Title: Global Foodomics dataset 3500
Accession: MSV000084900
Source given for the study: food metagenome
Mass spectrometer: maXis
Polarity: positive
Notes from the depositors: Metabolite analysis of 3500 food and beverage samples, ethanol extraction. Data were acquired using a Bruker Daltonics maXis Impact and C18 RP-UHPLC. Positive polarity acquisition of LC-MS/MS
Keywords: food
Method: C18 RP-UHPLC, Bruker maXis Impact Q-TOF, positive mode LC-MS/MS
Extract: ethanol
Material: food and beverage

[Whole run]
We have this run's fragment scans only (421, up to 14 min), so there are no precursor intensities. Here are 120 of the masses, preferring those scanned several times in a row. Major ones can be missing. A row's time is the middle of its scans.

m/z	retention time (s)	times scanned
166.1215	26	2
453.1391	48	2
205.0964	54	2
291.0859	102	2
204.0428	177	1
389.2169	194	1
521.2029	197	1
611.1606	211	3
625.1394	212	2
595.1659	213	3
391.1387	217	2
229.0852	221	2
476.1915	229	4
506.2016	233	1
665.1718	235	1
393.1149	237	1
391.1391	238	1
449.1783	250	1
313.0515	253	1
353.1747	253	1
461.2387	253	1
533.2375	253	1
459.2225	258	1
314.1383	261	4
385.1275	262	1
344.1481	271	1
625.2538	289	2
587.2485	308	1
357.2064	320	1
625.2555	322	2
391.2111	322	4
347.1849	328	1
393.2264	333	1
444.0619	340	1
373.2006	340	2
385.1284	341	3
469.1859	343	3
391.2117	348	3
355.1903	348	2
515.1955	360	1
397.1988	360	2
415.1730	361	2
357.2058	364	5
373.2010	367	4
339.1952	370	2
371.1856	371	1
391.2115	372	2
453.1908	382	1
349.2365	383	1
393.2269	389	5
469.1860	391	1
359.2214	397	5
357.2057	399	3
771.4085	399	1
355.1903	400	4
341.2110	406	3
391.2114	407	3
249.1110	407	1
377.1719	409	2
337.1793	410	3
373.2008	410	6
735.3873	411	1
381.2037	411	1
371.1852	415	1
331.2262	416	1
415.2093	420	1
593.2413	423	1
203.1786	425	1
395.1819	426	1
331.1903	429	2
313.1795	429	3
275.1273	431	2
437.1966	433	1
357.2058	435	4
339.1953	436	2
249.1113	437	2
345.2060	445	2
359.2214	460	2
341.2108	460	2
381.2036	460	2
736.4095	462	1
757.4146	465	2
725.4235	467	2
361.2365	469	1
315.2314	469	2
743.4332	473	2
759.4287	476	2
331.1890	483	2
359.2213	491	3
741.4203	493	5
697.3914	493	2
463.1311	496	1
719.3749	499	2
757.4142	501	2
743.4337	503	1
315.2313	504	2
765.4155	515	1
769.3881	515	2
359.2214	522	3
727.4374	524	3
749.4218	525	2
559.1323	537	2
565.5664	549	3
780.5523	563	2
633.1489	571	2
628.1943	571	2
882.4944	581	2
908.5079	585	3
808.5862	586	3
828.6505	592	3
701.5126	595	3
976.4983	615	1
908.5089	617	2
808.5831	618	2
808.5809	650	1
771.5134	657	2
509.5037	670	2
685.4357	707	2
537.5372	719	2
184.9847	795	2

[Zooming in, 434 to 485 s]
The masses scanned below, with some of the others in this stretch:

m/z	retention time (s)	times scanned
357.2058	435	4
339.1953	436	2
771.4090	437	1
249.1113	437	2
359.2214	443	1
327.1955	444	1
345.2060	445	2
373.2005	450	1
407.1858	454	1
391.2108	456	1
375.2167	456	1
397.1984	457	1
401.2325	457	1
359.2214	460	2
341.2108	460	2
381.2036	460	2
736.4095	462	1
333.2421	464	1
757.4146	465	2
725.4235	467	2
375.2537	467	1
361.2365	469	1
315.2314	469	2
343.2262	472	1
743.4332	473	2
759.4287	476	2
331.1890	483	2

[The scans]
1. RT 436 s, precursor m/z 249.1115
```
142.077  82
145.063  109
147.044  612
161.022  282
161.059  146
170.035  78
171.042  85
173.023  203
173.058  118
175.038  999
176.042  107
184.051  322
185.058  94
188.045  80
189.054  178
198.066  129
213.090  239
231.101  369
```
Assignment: Ion formula C14H17O4+; adduct and structure open.

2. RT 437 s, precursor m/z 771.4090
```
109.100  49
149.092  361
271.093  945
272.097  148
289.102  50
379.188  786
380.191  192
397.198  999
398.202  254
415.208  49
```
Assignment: C44H60NaO10+; most likely C22H30O5 as [2M+Na]+. No structure assigned. Another ion of the same compound would help confirm this.

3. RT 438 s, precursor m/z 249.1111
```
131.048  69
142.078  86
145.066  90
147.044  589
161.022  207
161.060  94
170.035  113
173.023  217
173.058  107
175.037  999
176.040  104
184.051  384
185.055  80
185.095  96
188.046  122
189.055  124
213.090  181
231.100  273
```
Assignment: Assigned ions: 175.037 C10H7O3+, 147.044 C9H7O2+. Ion formula C14H17O4+; adduct and structure open.

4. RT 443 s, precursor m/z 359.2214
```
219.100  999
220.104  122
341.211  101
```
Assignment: [M+H]+ of C22H30O4. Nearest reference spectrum Cannabidiolic acid, C=C(C)C1CCC(C)=CC1c1c(O)cc(CCCCC)c(C(=O)O)c1O; the fit is partial, so an isomer is as likely. (Benzenoids / Benzene and substituted derivatives)

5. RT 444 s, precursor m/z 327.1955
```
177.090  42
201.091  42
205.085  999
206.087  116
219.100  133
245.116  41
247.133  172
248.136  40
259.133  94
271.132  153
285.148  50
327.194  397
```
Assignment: Ion formula C21H27O3+; adduct and structure open.

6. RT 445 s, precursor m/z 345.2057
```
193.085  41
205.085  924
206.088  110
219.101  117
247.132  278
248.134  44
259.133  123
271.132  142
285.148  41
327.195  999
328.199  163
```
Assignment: Fragment formulas: 327.195 C21H27O3+, 271.132 C17H19O3+, 259.133 C16H19O3+, 247.132 C15H19O3+, 219.101 C13H15O3+, 205.085 C12H13O3+. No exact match. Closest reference: Cannabidiolic acid, C=C(C)C1CCC(C)=CC1c1c(O)cc(CCCCC)c(C(=O)O)c1O ([M+H]+ 359.2217), shifted by -14.0157 (-CH2). (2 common, 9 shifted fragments) So [M+H]+ of C21H28O4. The formula is firmer than the structure.

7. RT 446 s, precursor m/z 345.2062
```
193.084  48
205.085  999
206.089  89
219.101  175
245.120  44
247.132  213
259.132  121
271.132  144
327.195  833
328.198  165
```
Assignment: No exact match. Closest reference: Cannabidiolic acid, C=C(C)C1CCC(C)=CC1c1c(O)cc(CCCCC)c(C(=O)O)c1O ([M+H]+ 359.2217), shifted by -14.0157 (-CH2). (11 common, 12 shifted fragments) Ion C21H29O4+, neutral C21H28O4. The formula is firmer than the structure.

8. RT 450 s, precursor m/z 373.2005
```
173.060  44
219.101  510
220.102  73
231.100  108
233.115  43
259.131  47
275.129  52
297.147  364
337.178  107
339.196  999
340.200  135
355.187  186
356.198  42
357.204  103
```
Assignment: Losses from the precursor: H2O to 355.187, 2 H2O to 337.178. Ion formula C22H29O5+; adduct and structure open.

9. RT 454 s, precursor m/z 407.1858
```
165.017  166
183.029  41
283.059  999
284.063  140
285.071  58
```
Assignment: Assigned ions: 283.059 C16H11O5+, 165.017 C8H5O4+. C25H27O5+; most likely C25H26O5 as [M+H]+. No structure assigned.

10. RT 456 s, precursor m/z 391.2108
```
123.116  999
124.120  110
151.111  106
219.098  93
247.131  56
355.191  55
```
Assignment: Peaks explained: 355.191 C22H27O4+, 247.131 C15H19O3+, 151.111 C10H15O+, 123.116 C9H15+. Ion formula probably C22H31O6+.

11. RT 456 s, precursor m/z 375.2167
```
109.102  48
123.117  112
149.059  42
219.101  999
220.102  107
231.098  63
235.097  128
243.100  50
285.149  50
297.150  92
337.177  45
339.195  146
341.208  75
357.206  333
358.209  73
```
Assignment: Losses from the precursor: H2O to 357.206, 2 H2O to 339.195. C22H31O5+; most likely C22H30O5 as [M+H]+. No structure assigned.
Chance of each structure for C22H30O5 [M+H]+: C=C(C)C1CCC(C)(O)C2Oc3cc(CCCCC)c(C(=O)O)c(O)c3C12 12% | CCCCCc1cc2c(c(O)c1C(=O)O)C1C=C(C)CCC1(O)C(C)(C)O2 10% | Cannabielsoic acid B, C=C(C)C1CCC(C)(O)C2Oc3c(C(=O)O)c(CCCCC)cc(O)c3C12 9% | something else 69%

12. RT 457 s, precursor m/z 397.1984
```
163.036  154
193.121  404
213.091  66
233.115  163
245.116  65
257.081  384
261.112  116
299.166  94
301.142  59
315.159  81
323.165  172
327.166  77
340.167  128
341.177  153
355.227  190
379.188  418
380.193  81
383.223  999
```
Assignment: Ion formula C22H30NaO5+; adduct and structure open. Another ion of the same compound would help confirm this.

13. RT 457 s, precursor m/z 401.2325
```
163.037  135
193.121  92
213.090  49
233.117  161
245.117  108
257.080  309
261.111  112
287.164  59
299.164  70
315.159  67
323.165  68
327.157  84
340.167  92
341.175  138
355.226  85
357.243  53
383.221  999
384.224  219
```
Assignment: Ion formula C24H33O5+; adduct and structure open.

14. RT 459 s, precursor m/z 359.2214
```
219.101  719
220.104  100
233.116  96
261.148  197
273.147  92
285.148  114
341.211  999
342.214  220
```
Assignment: Losses: H2O (water) to 341.211. Formula C22H30O4, ion [M+H]+. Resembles Cannabidiolic acid (C=C(C)C1CCC(C)=CC1c1c(O)cc(CCCCC)c(C(=O)O)c1O) but not peak for peak; possibly an isomer. (Benzenoids / Benzene and substituted derivatives)

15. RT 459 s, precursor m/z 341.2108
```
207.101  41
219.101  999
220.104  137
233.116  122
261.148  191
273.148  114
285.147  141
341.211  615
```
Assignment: Appears at about the same time as scan 14, and the two masses fit one molecule, C22H30O4, as [M+H]+ there and [M+H-H2O]+ here. That would make the ion C22H29O3+.

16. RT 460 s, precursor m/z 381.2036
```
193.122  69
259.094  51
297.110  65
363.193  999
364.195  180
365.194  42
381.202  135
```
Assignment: Comes out with scan 14, and the two masses fit one molecule, C22H30O4, as [M+H]+ there and [M+Na]+ here. The ion is then C22H30NaO4+.
Chance of each structure for C22H30O4 [M+Na]+: Cannabidiolic acid, C=C(C)C1CCC(C)=CC1c1c(O)cc(CCCCC)c(C(=O)O)c1O 22% | delta(9)-Tetrahydrocannabinolic acid, CCCCCc1cc2c(c(O)c1C(=O)O)C1C=C(C)CCC1C(C)(C)O2 15% | CCCCCc1cc(O)c2c(c1C(=O)O)OC(C)(CCC=C(C)C)C=C2 12% | Cannabichromenic acid, CCCCCc1cc2c(c(O)c1C(=O)O)C=CC(C)(CCC=C(C)C)O2 11% | CCCCCc1cc2c(c(O)c1C(=O)O)C1C3C(CCC3(C)O2)C1(C)C 6% | something else 34%

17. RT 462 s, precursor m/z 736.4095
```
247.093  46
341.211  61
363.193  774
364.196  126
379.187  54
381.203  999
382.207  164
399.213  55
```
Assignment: Candidate ion formulas, none certain: C35H62NO15+ 0.38.

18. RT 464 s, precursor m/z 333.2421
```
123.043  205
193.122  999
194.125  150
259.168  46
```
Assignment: C21H33O3+; most likely C21H32O3 as [M+H]+. No structure assigned.
Chance of each structure for C21H32O3 [M+H]+: CCCCCc1cc(O)c(C2C=C(C)CCC2C(C)(C)O)c(O)c1 9% | C=C(C)C1CCC(C)(O)CC1c1c(O)cc(CCCCC)cc1O 9% | 9-Hydroxyhexahydrocannabinol, CCCCCc1cc(O)c2c(c1)OC(C)(C)C1CCC(C)(O)CC21 8% | something else 74%

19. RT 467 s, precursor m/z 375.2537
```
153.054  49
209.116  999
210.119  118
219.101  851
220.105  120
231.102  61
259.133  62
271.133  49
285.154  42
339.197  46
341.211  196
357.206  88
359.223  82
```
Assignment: C23H35O4+; most likely C23H34O4 as [M+H]+. No structure assigned.
Chance of each structure for C23H34O4 [M+H]+: CCCCCc1cc(O)c(CC=C(C)CCC=C(C)CC)c(O)c1C(=O)O 23% | CCCCCc1cc(O)c(CC(C)=C(C)CCC=C(C)C)c(O)c1C(=O)O 6% | CCCCCc1cc(O)c(CC=C(C)CCC=C(C)C)c(O)c1OC(C)=O 5% | CCCCCc1c(CC=C(C)CCC=C(C)C)c(O)cc(O)c1OC(C)=O 5% | something else 61%

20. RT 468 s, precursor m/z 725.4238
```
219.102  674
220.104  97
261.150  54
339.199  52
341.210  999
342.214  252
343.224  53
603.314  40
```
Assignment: Candidate ion formulas, none certain: C40H62NaO10+ 0.13.

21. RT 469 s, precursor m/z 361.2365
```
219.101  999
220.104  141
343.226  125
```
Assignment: Assigned product ions: 343.226 C22H31O3+, 219.101 C13H15O3+. C22H33O4+; most likely C22H32O4 as [M+H]+. No structure assigned.
Chance of each structure for C22H32O4 [M+H]+: Cannabigerolic acid, CCCCCc1cc(O)c(CC=C(C)CCC=C(C)C)c(O)c1C(=O)O 26% | CCCCCc1cc2c(c(O)c1C(=O)O)CC=C(C)CCCC(C)(C)O2 4% | something else 70%

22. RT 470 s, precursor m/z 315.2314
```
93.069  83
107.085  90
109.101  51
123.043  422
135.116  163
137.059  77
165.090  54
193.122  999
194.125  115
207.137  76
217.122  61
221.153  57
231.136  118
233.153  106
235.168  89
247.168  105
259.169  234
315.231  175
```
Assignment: Peaks explained: 259.169 C17H23O2+, 193.122 C12H17O2+, 123.043 C7H7O2+. C21H31O2+; most likely C21H30O2 as [M+H]+. No structure assigned.
Chance of each structure for C21H30O2 [M+H]+: Cannabidiol, C=C(C)C1CCC(C)=CC1c1c(O)cc(CCCCC)cc1O 17% | delta9-Tetrahydrocannabinol, CCCCCc1cc(O)c2c(c1)OC(C)(C)C1CCC(C)=CC21 15% | Abnormal cannabidiol, C=C(C)C1CCC(C)=CC1c1c(O)cc(O)cc1CCCCC 8% | Isotetrahydrocannabinol, C=C(C)C1CCC2(C)CC1c1c(O)cc(CCCCC)cc1O2 6% | CC=CC1CCC(C)=CC1c1c(O)cc(CCCCC)cc1O 4% | something else 50%

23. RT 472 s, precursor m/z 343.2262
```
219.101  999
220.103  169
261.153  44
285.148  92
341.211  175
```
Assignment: Appears at about the same time as scan 21, and the two masses fit one molecule, C22H32O4, as [M+H]+ there and [M+H-H2O]+ here. The ion is then C22H31O3+.
Chance of each structure for C22H32O4 [M+H-H2O]+: Cannabigerolic acid, CCCCCc1cc(O)c(CC=C(C)CCC=C(C)C)c(O)c1C(=O)O 23% | something else 77%

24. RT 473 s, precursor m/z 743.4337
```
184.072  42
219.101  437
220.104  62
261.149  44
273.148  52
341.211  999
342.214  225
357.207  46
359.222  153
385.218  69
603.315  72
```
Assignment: No confident match or formula.

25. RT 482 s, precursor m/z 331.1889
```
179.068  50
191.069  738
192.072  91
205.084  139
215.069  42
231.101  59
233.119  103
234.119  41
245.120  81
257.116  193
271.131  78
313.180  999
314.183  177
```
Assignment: Fragment formulas: 313.180 C20H25O3+, 271.131 C17H19O3+, 257.116 C16H17O3+, 231.101 C14H15O3+, 205.084 C12H13O3+, 191.069 C11H11O3+. C20H27O4+; most likely C20H26O4 as [M+H]+. No structure assigned.
Chance of each structure for C20H26O4 [M+H]+: Cannabidivarinic acid, C=C(C)C1CCC(C)=CC1c1c(O)cc(CCC)c(C(=O)O)c1O 16% | CCCc1cc2c(c(O)c1C(=O)O)C1C=C(C)CCC1C(C)(C)O2 5% | Cannabichromevarinic acid, CCCc1cc2c(c(O)c1C(=O)O)C=CC(C)(CCC=C(C)C)O2 4% | CCCc1cc(O)c2c(c1C(=O)O)OC(C)(C)C1CC=C(C)CC21 4% | something else 71%

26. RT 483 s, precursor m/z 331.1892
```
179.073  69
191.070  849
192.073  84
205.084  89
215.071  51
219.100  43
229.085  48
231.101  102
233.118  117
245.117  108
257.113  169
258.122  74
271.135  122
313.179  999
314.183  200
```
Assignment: Losses from the precursor: H2O to 313.179. Fragment formulas: 313.179 C20H25O3+, 245.117 C15H17O3+, 191.070 C11H11O3+. C20H27O4+; most likely C20H26O4 as [M+H]+. No structure assigned.
Chance of each structure for C20H26O4 [M+H]+: Cannabidivarinic acid, C=C(C)C1CCC(C)=CC1c1c(O)cc(CCC)c(C(=O)O)c1O 16% | CCCc1cc2c(c(O)c1C(=O)O)C1C=C(C)CCC1C(C)(C)O2 5% | Cannabichromevarinic acid, CCCc1cc2c(c(O)c1C(=O)O)C=CC(C)(CCC=C(C)C)O2 4% | CCCc1cc(O)c2c(c1C(=O)O)OC(C)(C)C1CC=C(C)CC21 4% | something else 71%

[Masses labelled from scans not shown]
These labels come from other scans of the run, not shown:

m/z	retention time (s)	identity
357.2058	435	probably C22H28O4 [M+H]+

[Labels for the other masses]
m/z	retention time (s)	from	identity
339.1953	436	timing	probably [M+H-H2O]+ of the molecule that gives 357.2058 (C22H28O4)
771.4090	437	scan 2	probably C22H30O5 [2M+Na]+
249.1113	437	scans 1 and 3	C14H17O4+
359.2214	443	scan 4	tentatively Cannabidiolic acid or an isomer, C22H30O4 [M+H]+
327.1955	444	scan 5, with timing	probably [M+H-H2O]+ of the molecule that gives 345.2060 (C21H28O4)
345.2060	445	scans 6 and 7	probably C21H28O4 [M+H]+
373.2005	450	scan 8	C22H29O5+
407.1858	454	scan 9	probably C25H26O5 [M+H]+
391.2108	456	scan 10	tentatively C22H31O6+
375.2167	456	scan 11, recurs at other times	probably C22H30O5 [M+H]+ (perhaps background, or a peak's tail)
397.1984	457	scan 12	probably C22H30NaO5+
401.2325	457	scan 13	C24H33O5+
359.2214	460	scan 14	tentatively Cannabidiolic acid or an isomer, C22H30O4 [M+H]+
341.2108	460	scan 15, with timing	probably [M+H-H2O]+ of the molecule that gives 359.2214 (tentatively Cannabidiolic acid or an isomer)
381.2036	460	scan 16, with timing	probably [M+Na]+ of the molecule that gives 359.2214 (tentatively Cannabidiolic acid or an isomer)
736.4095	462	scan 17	no label
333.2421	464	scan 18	probably C21H32O3 [M+H]+
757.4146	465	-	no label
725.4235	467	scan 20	no label
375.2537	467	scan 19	probably C23H34O4 [M+H]+
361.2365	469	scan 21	probably C22H32O4 [M+H]+
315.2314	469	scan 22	probably C21H30O2 [M+H]+
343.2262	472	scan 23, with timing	probably [M+H-H2O]+ of the molecule that gives 361.2365 (C22H32O4)
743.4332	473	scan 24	no label
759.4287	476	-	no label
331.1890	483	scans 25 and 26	probably C20H26O4 [M+H]+

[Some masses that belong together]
- At 435 s, 2 masses probably come from one molecule, C22H28O4: 357.2058 [M+H]+ and 339.1953 [M+H-H2O]+.
- At 445 s, 2 masses probably come from one molecule, C21H28O4: 345.2060 [M+H]+ and 327.1955 [M+H-H2O]+.
- At 460 s, 3 masses probably come from one molecule, tentatively Cannabidiolic acid or an isomer (C22H30O4): 359.2214 [M+H]+, 381.2036 [M+Na]+ and 341.2108 [M+H-H2O]+.
- At 469 s, 2 masses probably come from one molecule, C22H32O4: 361.2365 [M+H]+ and 343.2262 [M+H-H2O]+.